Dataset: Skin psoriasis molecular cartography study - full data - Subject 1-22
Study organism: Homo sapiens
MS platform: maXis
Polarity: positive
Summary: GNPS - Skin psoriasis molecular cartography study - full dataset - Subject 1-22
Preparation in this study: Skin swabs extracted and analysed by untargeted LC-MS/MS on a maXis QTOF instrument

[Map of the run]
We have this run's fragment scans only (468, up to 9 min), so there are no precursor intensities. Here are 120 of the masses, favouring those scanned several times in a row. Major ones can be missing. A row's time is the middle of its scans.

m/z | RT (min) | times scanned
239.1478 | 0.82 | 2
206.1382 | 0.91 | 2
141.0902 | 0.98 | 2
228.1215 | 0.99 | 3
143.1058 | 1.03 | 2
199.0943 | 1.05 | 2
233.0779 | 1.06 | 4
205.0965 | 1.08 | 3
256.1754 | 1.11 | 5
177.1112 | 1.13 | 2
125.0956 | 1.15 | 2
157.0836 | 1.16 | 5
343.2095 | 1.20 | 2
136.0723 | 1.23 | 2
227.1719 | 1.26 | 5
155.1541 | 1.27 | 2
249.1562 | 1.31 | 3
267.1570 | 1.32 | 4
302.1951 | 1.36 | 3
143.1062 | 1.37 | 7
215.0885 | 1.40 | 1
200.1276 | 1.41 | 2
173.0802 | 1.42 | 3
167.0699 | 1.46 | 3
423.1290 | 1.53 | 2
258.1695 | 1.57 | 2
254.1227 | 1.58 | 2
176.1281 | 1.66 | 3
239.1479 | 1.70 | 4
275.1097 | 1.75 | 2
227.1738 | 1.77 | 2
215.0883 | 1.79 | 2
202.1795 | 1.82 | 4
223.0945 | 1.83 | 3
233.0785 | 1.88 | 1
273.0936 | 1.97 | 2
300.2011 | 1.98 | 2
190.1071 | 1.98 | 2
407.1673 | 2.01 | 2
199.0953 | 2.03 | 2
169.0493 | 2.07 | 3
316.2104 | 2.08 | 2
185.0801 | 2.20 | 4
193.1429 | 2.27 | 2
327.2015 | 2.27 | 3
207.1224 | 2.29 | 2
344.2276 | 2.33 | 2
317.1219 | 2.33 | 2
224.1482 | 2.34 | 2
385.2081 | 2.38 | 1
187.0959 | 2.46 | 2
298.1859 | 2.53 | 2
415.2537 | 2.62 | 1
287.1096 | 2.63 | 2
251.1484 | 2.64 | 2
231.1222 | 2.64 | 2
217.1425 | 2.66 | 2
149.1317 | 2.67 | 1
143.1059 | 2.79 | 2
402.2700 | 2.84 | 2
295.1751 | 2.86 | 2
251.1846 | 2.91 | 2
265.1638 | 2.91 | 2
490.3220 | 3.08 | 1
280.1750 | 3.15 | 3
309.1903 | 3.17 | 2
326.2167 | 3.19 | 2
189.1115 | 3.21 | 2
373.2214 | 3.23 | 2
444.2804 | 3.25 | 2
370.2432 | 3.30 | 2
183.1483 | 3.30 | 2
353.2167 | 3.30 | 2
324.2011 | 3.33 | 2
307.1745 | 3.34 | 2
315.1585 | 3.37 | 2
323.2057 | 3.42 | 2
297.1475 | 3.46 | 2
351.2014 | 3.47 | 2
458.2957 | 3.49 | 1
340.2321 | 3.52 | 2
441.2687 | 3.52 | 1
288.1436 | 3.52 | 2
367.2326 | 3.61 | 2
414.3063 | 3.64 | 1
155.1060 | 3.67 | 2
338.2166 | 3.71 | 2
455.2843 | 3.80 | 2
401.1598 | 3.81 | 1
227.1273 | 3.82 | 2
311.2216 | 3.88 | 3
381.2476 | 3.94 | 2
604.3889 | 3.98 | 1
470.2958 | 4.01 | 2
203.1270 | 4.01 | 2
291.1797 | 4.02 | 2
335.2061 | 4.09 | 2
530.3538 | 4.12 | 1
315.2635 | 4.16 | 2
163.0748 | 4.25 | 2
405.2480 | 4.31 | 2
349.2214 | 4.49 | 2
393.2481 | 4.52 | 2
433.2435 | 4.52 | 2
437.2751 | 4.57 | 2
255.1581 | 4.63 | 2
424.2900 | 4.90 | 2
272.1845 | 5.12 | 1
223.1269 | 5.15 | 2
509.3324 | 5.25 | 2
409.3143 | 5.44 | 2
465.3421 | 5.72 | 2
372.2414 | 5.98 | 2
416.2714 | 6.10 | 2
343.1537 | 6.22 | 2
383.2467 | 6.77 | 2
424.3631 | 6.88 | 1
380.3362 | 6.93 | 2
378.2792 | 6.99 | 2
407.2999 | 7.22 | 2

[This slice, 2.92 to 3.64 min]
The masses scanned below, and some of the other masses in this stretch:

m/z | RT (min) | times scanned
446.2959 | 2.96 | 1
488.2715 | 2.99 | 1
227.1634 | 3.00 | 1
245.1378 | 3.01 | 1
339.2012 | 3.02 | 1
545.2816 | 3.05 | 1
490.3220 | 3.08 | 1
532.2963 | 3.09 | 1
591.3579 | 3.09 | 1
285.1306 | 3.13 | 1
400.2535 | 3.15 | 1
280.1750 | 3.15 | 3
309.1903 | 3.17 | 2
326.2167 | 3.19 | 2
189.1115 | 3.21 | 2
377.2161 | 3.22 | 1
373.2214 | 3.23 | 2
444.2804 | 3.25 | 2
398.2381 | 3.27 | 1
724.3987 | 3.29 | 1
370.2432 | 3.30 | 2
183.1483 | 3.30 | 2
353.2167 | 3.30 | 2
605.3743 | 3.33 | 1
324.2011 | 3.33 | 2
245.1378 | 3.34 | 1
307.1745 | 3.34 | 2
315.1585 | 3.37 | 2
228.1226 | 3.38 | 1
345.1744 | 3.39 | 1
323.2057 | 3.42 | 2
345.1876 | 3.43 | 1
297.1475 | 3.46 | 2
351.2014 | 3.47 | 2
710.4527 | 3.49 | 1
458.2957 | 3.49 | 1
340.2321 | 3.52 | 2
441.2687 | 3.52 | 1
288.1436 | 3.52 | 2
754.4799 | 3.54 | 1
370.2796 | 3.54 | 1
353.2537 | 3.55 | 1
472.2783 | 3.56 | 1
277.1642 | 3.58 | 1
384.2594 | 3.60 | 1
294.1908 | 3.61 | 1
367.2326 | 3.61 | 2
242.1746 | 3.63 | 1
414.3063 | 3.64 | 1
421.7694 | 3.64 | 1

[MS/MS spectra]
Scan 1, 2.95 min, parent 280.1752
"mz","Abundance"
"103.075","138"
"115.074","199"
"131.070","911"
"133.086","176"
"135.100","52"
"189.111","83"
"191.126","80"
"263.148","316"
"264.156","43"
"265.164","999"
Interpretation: C12H26NO6+; most likely C12H22O6 as [M+NH4]+. No structure assigned.
Assigned peaks: 103.075 C5H11O2+; 115.074 C6H11O2+; 131.070 C6H11O3+; 133.086 C6H13O3+; 135.100 C6H15O3+; 189.111 C9H17O4+; 263.148 C12H23O6+

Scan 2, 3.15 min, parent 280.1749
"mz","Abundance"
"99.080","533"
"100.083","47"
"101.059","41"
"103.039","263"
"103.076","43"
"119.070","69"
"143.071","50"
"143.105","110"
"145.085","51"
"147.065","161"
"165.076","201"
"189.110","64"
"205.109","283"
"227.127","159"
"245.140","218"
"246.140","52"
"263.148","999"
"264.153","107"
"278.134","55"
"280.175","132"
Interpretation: C12H26NO6+; most likely C12H22O6 as [M+NH4]+. No structure assigned.
Assigned peaks: 99.080 C6H11O+; 101.059 C5H9O2+; 103.039 C4H7O3+; 103.076 C5H11O2+; 119.070 C5H11O3+; 143.071 C7H11O3+; 145.085 C7H13O3+; 147.065 C6H11O4+; 165.076 C6H13O5+; 227.127 C12H19O4+; 263.148 C12H23O6+; 280.175 C12H26NO6+ precursor

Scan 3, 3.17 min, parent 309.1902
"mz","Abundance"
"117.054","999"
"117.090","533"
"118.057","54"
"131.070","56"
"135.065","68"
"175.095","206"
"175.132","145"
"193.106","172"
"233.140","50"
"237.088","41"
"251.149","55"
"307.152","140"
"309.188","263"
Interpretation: C14H29O7+; most likely C14H28O7 as [M+H]+. No structure assigned.
Assigned peaks: 117.054 C5H9O3+; 117.090 C6H13O2+; 131.070 C6H11O3+; 135.065 C5H11O4+; 175.132 C9H19O3+; 193.106 C8H17O5+; 251.149 C11H23O6+; 309.188 C14H29O7+ precursor

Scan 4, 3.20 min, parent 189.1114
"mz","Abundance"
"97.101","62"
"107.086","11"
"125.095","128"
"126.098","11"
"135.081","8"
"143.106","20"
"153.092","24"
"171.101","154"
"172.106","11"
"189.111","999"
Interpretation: C9H16O4, seen as [M+H]+. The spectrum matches Azelaic acid, O=C(O)CCCCCCCC(=O)O (MSI level 2). Belongs to Lipids and lipid-like molecules / Fatty Acyls.
Assigned peaks: 97.101 C7H13+; 107.086 C8H11+; 125.095 C8H13O+; 135.081 C9H11O+; 143.106 C8H15O2+; 153.092 C9H13O2+; 171.101 C9H15O3+; 189.111 C9H17O4+ precursor

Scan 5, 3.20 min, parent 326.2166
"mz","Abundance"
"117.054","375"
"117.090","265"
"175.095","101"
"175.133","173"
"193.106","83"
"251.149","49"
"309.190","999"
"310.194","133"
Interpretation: Comes out with scan 3, and the two masses fit one molecule, C14H28O7, as [M+H]+ there and [M+NH4]+ here. So this ion is probably C14H32NO7+.
Assigned peaks: 117.054 C5H9O3+; 117.090 C6H13O2+; 175.095 C8H15O4+; 175.133 C9H19O3+; 193.106 C8H17O5+; 251.149 C11H23O6+; 309.190 C14H29O7+

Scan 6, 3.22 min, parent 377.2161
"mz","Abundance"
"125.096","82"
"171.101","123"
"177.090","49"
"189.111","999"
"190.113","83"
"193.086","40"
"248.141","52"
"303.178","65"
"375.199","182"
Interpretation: Appears at about the same time as scan 4, and together they fit one molecule, C9H16O4, as [M+H]+ there and [2M+H]+ here. The ion is then C18H33O8+.
Assigned peaks: 125.096 C8H13O+; 171.101 C9H15O3+; 177.090 C11H13O2+; 189.111 C9H17O4+; 193.086 C11H13O3+; 303.178 C15H27O6+

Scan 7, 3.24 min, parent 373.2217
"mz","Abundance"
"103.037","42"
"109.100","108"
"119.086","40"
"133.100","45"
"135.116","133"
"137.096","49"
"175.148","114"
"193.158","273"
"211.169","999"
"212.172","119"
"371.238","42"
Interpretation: Tentatively CC1=C(CCC(C)OC2OC(CO)C(O)C(O)C2O)C(C)(C)CC(=O)C1 or a related isomer (C19H32O7, [M+H]+). Class: Fatty Acyls.
Assigned peaks: 109.100 C8H13+; 119.086 C9H11+; 133.100 C10H13+; 135.116 C10H15+; 137.096 C9H13O+; 175.148 C13H19+; 193.158 C13H21O+; 211.169 C13H23O2+

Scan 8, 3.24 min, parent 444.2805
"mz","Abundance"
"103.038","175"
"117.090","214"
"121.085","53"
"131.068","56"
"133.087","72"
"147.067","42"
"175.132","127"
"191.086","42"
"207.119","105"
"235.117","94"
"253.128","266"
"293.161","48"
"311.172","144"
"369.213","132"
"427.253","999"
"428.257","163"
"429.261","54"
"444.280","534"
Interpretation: Tentative composition C19H42NO10+. This ion alone may not settle the call.
Assigned peaks: 103.038 C4H7O3+; 117.090 C6H13O2+; 121.085 C5H13O3+; 175.132 C9H19O3+; 191.086 C15H11+; 235.117 C10H19O6+; 253.128 C10H21O7+; 369.213 C16H33O9+; 427.253 C19H39O10+; 444.280 C19H42NO10+ precursor

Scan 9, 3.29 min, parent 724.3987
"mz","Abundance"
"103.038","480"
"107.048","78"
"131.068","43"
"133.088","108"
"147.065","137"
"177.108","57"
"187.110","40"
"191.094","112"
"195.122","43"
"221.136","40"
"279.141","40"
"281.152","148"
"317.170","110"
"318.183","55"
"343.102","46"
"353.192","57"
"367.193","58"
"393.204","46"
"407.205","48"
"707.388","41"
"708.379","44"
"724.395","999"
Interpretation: C41H51FN7O4+ fits the precursor's mass; [M+H]+ of C41H50FN7O4. Structure not assigned.
Assigned peaks: 103.038 C4H7O3+; 107.048 C7H7O+; 147.065 C6H11O4+; 724.395 C41H51FN7O4+ precursor

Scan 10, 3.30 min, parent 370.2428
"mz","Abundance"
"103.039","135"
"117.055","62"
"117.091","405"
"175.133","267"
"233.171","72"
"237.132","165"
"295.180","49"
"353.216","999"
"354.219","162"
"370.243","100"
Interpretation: C16H36NO8+; most likely C16H32O8 as [M+NH4]+. No structure assigned.
Assigned peaks: 103.039 C4H7O3+; 117.055 C5H9O3+; 117.091 C6H13O2+; 175.133 C9H19O3+; 237.132 C10H21O6+; 353.216 C16H33O8+; 370.243 C16H36NO8+ precursor

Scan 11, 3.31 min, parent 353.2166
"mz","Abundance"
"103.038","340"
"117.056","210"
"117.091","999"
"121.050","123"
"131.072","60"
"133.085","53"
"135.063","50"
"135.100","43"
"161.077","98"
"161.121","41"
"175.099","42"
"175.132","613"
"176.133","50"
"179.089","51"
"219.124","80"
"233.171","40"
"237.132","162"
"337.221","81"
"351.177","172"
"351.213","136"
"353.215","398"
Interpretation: Elutes with scan 10, and together they fit one molecule, C16H32O8, as [M+NH4]+ there and [M+H]+ here. So this ion is probably C16H33O8+.
Assigned peaks: 103.038 C4H7O3+; 117.056 C5H9O3+; 117.091 C6H13O2+; 121.050 C4H9O4+; 133.085 C6H13O3+; 175.132 C9H19O3+; 219.124 C10H19O5+; 237.132 C10H21O6+; 353.215 C16H33O8+ precursor

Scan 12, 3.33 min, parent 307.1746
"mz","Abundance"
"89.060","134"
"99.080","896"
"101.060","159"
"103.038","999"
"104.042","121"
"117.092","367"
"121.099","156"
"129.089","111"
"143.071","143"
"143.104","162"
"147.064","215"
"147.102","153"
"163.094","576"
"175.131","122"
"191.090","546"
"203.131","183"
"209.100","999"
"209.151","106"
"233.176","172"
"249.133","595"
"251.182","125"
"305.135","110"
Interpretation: C14H27O7+; most likely C14H26O7 as [M+H]+. No structure assigned.
Assigned peaks: 89.060 C4H9O2+; 99.080 C6H11O+; 101.060 C5H9O2+; 103.038 C4H7O3+; 117.092 C6H13O2+; 147.064 C6H11O4+; 147.102 C7H15O3+; 175.131 C9H19O3+; 191.090 C8H15O5+; 209.100 C8H17O6+; 233.176 C12H25O4+; 249.133 C11H21O6+

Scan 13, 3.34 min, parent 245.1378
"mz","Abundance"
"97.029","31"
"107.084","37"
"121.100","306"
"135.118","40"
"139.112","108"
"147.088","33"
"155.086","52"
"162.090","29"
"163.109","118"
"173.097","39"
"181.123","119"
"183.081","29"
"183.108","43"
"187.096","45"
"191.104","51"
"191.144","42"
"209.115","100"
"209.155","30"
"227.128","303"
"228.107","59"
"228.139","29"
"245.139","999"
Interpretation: Composition C12H21O5+; not identified further.
Assigned peaks: 97.029 C5H5O2+; 139.112 C9H15O+; 155.086 C12H11+; 173.097 C12H13O+; 181.123 C11H17O2+; 187.096 C9H15O4+; 209.115 C12H17O3+; 227.128 C12H19O4+; 245.139 C12H21O5+ precursor

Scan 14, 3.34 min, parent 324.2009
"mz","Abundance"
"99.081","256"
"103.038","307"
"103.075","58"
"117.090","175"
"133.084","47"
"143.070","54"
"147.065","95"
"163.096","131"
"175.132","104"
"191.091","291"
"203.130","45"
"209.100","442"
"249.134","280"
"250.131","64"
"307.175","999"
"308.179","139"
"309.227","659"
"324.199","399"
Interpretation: Comes out with scan 12, and the two masses fit one molecule, C14H26O7, as [M+H]+ there and [M+NH4]+ here. That would make the ion C14H30NO7+.
Assigned peaks: 99.081 C6H11O+; 103.038 C4H7O3+; 103.075 C5H11O2+; 117.090 C6H13O2+; 143.070 C7H11O3+; 147.065 C6H11O4+; 163.096 C7H15O4+; 175.132 C9H19O3+; 191.091 C8H15O5+; 209.100 C8H17O6+; 249.134 C11H21O6+; 307.175 C14H27O7+; 324.199 C14H30NO7+ precursor
Ranked candidates for C14H26O7 [M+NH4]+: C=CCOCC(C)OCCOCCOCCOCC(=O)O (in silico) (0.14); none of these (0.86)

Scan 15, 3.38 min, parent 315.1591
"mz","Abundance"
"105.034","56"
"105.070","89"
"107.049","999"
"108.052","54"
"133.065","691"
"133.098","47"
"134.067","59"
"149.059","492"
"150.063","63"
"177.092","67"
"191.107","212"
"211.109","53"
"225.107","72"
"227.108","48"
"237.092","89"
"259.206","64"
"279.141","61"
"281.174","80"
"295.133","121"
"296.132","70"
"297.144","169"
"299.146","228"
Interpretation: [M+H]+ of C19H22O4; probably Platyphyllonol, O=C(CCc1ccc(O)cc1)CC(O)CCc1ccc(O)cc1 or a near isomer. Class: Diarylheptanoids.
Assigned peaks: 105.034 C7H5O+; 105.070 C8H9+; 107.049 C7H7O+; 133.065 C9H9O+; 149.059 C9H9O2+; 177.092 C11H13O2+; 191.107 C12H15O2+; 237.092 C16H13O2+
Ranked candidates for C19H22O4 [M+H]+: Platyphyllonol, O=C(CCc1ccc(O)cc1)CC(O)CCc1ccc(O)cc1 (0.35); none of these (0.65)

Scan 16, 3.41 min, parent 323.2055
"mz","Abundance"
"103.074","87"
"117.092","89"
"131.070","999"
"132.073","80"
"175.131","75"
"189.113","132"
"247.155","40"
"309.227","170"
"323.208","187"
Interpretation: C15H31O7+; most likely C15H30O7 as [M+H]+. No structure assigned.
Assigned peaks: 103.074 C5H11O2+; 117.092 C6H13O2+; 131.070 C6H11O3+; 175.131 C9H19O3+; 189.113 C9H17O4+; 247.155 C12H23O5+; 323.208 C15H31O7+ precursor
Ranked candidates for C15H30O7 [M+H]+: CC(O)COC(C)COC(C)COC(C)COC(C)C(=O)O (in silico) (0.15); CC(O)COC(C)COC(C)COC(C)COCCC(=O)O (0.03); none of these (0.82)

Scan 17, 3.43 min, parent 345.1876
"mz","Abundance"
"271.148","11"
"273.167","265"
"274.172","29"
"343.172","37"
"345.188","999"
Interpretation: Comes out with scan 16, and the two masses fit one molecule, C15H30O7, as [M+H]+ there and [M+Na]+ here. So this ion is probably C15H30NaO7+.
Assigned peaks: 273.167 C12H26NaO5+; 345.188 C15H30NaO7+ precursor
Ranked candidates for C15H30O7 [M+Na]+: CC(O)COC(C)COC(C)COC(C)COCCC(=O)O (0.22); CC(O)COC(C)COC(C)COC(C)COC(C)C(=O)O (in silico) (0.12); CCCCOCCOCCOCCOCCOCCC(=O)O (0.07); none of these (0.59)

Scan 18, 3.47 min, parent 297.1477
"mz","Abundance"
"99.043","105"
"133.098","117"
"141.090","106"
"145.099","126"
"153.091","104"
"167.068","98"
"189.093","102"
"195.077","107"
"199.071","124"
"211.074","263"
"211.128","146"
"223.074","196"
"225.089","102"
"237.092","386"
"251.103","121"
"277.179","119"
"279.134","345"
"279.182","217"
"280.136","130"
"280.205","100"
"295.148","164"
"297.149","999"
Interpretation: Composition C19H21O3+; not identified further.

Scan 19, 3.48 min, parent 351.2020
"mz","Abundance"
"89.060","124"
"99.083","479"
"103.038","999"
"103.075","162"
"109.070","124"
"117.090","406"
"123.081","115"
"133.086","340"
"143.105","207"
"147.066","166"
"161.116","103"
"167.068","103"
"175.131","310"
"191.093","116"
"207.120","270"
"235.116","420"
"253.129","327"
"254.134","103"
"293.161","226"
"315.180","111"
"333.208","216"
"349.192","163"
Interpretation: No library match. No formula scored well. Precursor loses 2 H2O to 315.180. By mass alone: 123.081 C8H11O+, 103.038 C4H7O3+, 89.060 C4H9O2+.

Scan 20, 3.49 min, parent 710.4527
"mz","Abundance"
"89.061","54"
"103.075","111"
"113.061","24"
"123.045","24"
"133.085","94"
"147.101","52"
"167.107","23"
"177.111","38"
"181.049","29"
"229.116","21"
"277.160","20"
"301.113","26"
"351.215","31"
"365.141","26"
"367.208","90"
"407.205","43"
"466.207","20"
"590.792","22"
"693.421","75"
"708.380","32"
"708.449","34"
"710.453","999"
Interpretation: [M+NH4]+ of C31H64O16; best candidate, uncertain: COCCOCCOCCOCCOCCOCCOCCOCCOCCOCCOCCOCCOCCOCCOCCO.
Assigned peaks: 103.075 C5H11O2+; 123.045 C7H7O2+; 133.085 C6H13O3+; 147.101 C7H15O3+; 167.107 C10H15O2+; 177.111 C8H17O4+; 181.049 C9H9O4+; 277.160 C20H21O+; 301.113 C10H21O10+; 351.215 C20H31O5+; 367.208 C27H27O+; 693.421 C31H65O16+; 710.453 C31H68NO16+ precursor
Ranked candidates for C31H64O16 [M+NH4]+: COCCOCCOCCOCCOCCOCCOCCOCCOCCOCCOCCOCCOCCOCCOCCO (0.68); none of these (0.32)

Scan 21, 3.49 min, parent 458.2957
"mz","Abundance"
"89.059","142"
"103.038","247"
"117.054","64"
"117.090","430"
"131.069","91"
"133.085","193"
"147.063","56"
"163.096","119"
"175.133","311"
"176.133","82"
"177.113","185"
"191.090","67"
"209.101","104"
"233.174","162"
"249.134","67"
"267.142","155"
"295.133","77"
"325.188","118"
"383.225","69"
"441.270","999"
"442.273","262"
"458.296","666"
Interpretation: C20H44NO10+; most likely C20H40O10 as [M+NH4]+. No structure assigned.
Assigned peaks: 89.059 C4H9O2+; 103.038 C4H7O3+; 117.054 C5H9O3+; 117.090 C6H13O2+; 131.069 C6H11O3+; 133.085 C6H13O3+; 163.096 C7H15O4+; 175.133 C9H19O3+; 177.113 C8H17O4+; 191.090 C8H15O5+; 209.101 C8H17O6+; 233.174 C12H25O4+; 249.134 C11H21O6+; 267.142 C11H23O7+; 383.225 C17H35O9+; 441.270 C20H41O10+; 458.296 C20H44NO10+ precursor

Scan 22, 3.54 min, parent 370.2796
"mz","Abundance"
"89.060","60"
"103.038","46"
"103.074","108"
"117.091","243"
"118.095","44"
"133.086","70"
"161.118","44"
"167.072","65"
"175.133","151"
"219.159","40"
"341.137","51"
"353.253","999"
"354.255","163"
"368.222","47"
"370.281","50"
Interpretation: Composition C17H40NO7+; not identified further. This ion alone may not settle the call.
Assigned peaks: 89.060 C4H9O2+; 103.038 C4H7O3+; 103.074 C5H11O2+; 117.091 C6H13O2+; 133.086 C6H13O3+; 161.118 C8H17O3+; 175.133 C9H19O3+; 353.253 C17H37O7+; 370.281 C17H40NO7+ precursor

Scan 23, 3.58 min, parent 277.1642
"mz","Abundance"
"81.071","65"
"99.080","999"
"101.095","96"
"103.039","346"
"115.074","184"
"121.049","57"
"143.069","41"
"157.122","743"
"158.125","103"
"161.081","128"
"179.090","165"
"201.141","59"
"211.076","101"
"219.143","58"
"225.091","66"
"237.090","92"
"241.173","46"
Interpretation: C13H25O6+; most likely C13H24O6 as [M+H]+. No structure assigned.
Assigned peaks: 99.080 C6H11O+; 101.095 C6H13O+; 103.039 C4H7O3+; 115.074 C6H11O2+; 121.049 C4H9O4+; 143.069 C7H11O3+; 157.122 C9H17O2+; 161.081 C7H13O4+; 179.090 C7H15O5+

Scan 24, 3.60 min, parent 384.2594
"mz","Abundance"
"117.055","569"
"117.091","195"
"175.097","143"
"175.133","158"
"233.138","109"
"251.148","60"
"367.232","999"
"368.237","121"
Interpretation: C17H38NO8+; most likely C17H34O8 as [M+NH4]+. No structure assigned.
Assigned peaks: 117.055 C5H9O3+; 117.091 C6H13O2+; 175.097 C8H15O4+; 175.133 C9H19O3+; 251.148 C11H23O6+; 367.232 C17H35O8+
Ranked candidates for C17H34O8 [M+NH4]+: CC(CO)OCC(C)OCC(C)OCC(C)OCC(C)OCC(=O)O (in silico) (0.09); CC(O)COC(C)COC(C)COC(C)COC(C)COCC(=O)O (in silico) (0.03); none of these (0.88)

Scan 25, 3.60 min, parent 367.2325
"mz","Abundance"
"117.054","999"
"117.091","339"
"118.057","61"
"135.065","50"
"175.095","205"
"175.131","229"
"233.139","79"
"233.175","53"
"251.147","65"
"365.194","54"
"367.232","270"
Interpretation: Comes out with scan 24, and together they fit one molecule, C17H34O8, as [M+NH4]+ there and [M+H]+ here. That would make the ion C17H35O8+.
Assigned peaks: 117.054 C5H9O3+; 117.091 C6H13O2+; 175.095 C8H15O4+; 175.131 C9H19O3+; 233.139 C11H21O5+; 367.232 C17H35O8+ precursor

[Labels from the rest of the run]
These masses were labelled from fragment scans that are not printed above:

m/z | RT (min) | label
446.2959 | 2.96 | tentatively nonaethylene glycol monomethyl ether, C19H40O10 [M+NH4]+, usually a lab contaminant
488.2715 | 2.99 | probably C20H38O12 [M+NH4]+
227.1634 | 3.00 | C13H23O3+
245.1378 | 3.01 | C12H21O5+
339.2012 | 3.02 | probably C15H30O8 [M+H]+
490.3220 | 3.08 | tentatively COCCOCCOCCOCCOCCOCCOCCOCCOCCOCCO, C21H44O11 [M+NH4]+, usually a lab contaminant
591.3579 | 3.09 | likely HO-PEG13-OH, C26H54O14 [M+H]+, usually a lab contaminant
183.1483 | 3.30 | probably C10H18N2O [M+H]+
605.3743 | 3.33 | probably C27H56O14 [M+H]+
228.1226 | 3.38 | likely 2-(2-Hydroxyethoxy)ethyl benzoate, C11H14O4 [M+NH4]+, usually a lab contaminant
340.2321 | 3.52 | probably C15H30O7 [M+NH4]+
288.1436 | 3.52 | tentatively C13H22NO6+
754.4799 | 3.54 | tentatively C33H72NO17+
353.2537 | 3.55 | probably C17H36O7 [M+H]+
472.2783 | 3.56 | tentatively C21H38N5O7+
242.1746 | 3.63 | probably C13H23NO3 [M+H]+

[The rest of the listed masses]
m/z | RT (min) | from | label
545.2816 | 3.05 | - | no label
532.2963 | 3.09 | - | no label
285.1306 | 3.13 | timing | probably [M+Na]+ of the molecule that gives 280.1750 (C12H22O6)
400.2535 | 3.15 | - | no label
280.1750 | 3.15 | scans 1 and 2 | probably C12H22O6 [M+NH4]+
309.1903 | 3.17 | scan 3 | probably C14H28O7 [M+H]+
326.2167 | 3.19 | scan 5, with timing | probably [M+NH4]+ of the molecule that gives 309.1903 (C14H28O7)
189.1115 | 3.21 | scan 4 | putatively Azelaic acid, C9H16O4 [M+H]+
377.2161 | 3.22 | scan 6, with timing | probably [2M+H]+ of the molecule that gives 189.1115 (putatively Azelaic acid)
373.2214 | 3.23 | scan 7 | tentatively CC1=C(CCC(C)OC2OC(CO)C(O)C(O)C2O)C(C)(C)CC(=O)C1 or an isomer, C19H32O7 [M+H]+
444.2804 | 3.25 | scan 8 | tentatively C19H42NO10+
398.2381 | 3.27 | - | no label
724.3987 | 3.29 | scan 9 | probably C41H50FN7O4 [M+H]+
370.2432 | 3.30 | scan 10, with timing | probably [M+NH4]+ of the molecule that gives 353.2167 (C16H32O8)
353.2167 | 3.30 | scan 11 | probably C16H32O8 [M+H]+
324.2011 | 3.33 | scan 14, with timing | probably [M+NH4]+ of the molecule that gives 307.1745 (C14H26O7)
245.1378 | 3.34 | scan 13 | C12H21O5+
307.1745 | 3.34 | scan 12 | probably C14H26O7 [M+H]+
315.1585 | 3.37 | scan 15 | likely Platyphyllonol or an isomer, C19H22O4 [M+H]+
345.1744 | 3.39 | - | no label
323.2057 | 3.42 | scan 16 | probably C15H30O7 [M+H]+, in a PEG-type series, so probably a contaminant
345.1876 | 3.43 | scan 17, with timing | probably [M+Na]+ of the molecule that gives 323.2057 (C15H30O7), in a PEG-type series, so probably a contaminant
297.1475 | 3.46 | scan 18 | probably C19H21O3+
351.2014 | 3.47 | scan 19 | no label
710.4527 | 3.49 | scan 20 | tentatively COCCOCCOCCOCCOCCOCCOCCOCCOCCOCCOCCOCCOCCOCCOCCO, C31H64O16 [M+NH4]+, usually a lab contaminant
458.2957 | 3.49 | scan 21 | probably C20H40O10 [M+NH4]+
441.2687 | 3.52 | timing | probably [M+H]+ of the molecule that gives 458.2957 (C20H40O10)
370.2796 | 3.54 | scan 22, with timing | probably [M+NH4]+ of the molecule that gives 353.2537 (C17H36O7)
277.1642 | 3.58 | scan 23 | probably C13H24O6 [M+H]+
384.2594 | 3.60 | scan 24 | probably C17H34O8 [M+NH4]+
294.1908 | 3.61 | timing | probably [M+NH4]+ of the molecule that gives 277.1642 (C13H24O6)
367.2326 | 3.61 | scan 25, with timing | probably [M+H]+ of the molecule that gives 384.2594 (C17H34O8)
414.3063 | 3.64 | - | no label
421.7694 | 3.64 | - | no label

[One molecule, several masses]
- At 3.15 min, 2 masses probably come from one molecule, C12H22O6: 280.1750 [M+NH4]+ and 285.1306 [M+Na]+.
- At 3.17 min, 2 masses probably come from one molecule, C14H28O7: 309.1903 [M+H]+ and 326.2167 [M+NH4]+.
- At 3.21 min, 2 masses probably come from one molecule, putatively Azelaic acid (C9H16O4): 189.1115 [M+H]+ and 377.2161 [2M+H]+.
- At 3.30 min, 2 masses probably come from one molecule, C16H32O8: 353.2167 [M+H]+ and 370.2432 [M+NH4]+.
- At 3.34 min, 2 masses probably come from one molecule, C14H26O7: 307.1745 [M+H]+ and 324.2011 [M+NH4]+.
- At 3.42 min, 2 masses probably come from one molecule, C15H30O7, in a PEG-type series, so probably a contaminant: 323.2057 [M+H]+ and 345.1876 [M+Na]+.
- At 3.49 min, 2 masses probably come from one molecule, C20H40O10: 458.2957 [M+NH4]+ and 441.2687 [M+H]+.
- At 3.55 min, 2 masses probably come from one molecule, C17H36O7: 353.2537 [M+H]+ and 370.2796 [M+NH4]+.
- At 3.58 min, 2 masses probably come from one molecule, C13H24O6: 277.1642 [M+H]+ and 294.1908 [M+NH4]+.
- At 3.60 min, 2 masses probably come from one molecule, C17H34O8: 384.2594 [M+NH4]+ and 367.2326 [M+H]+.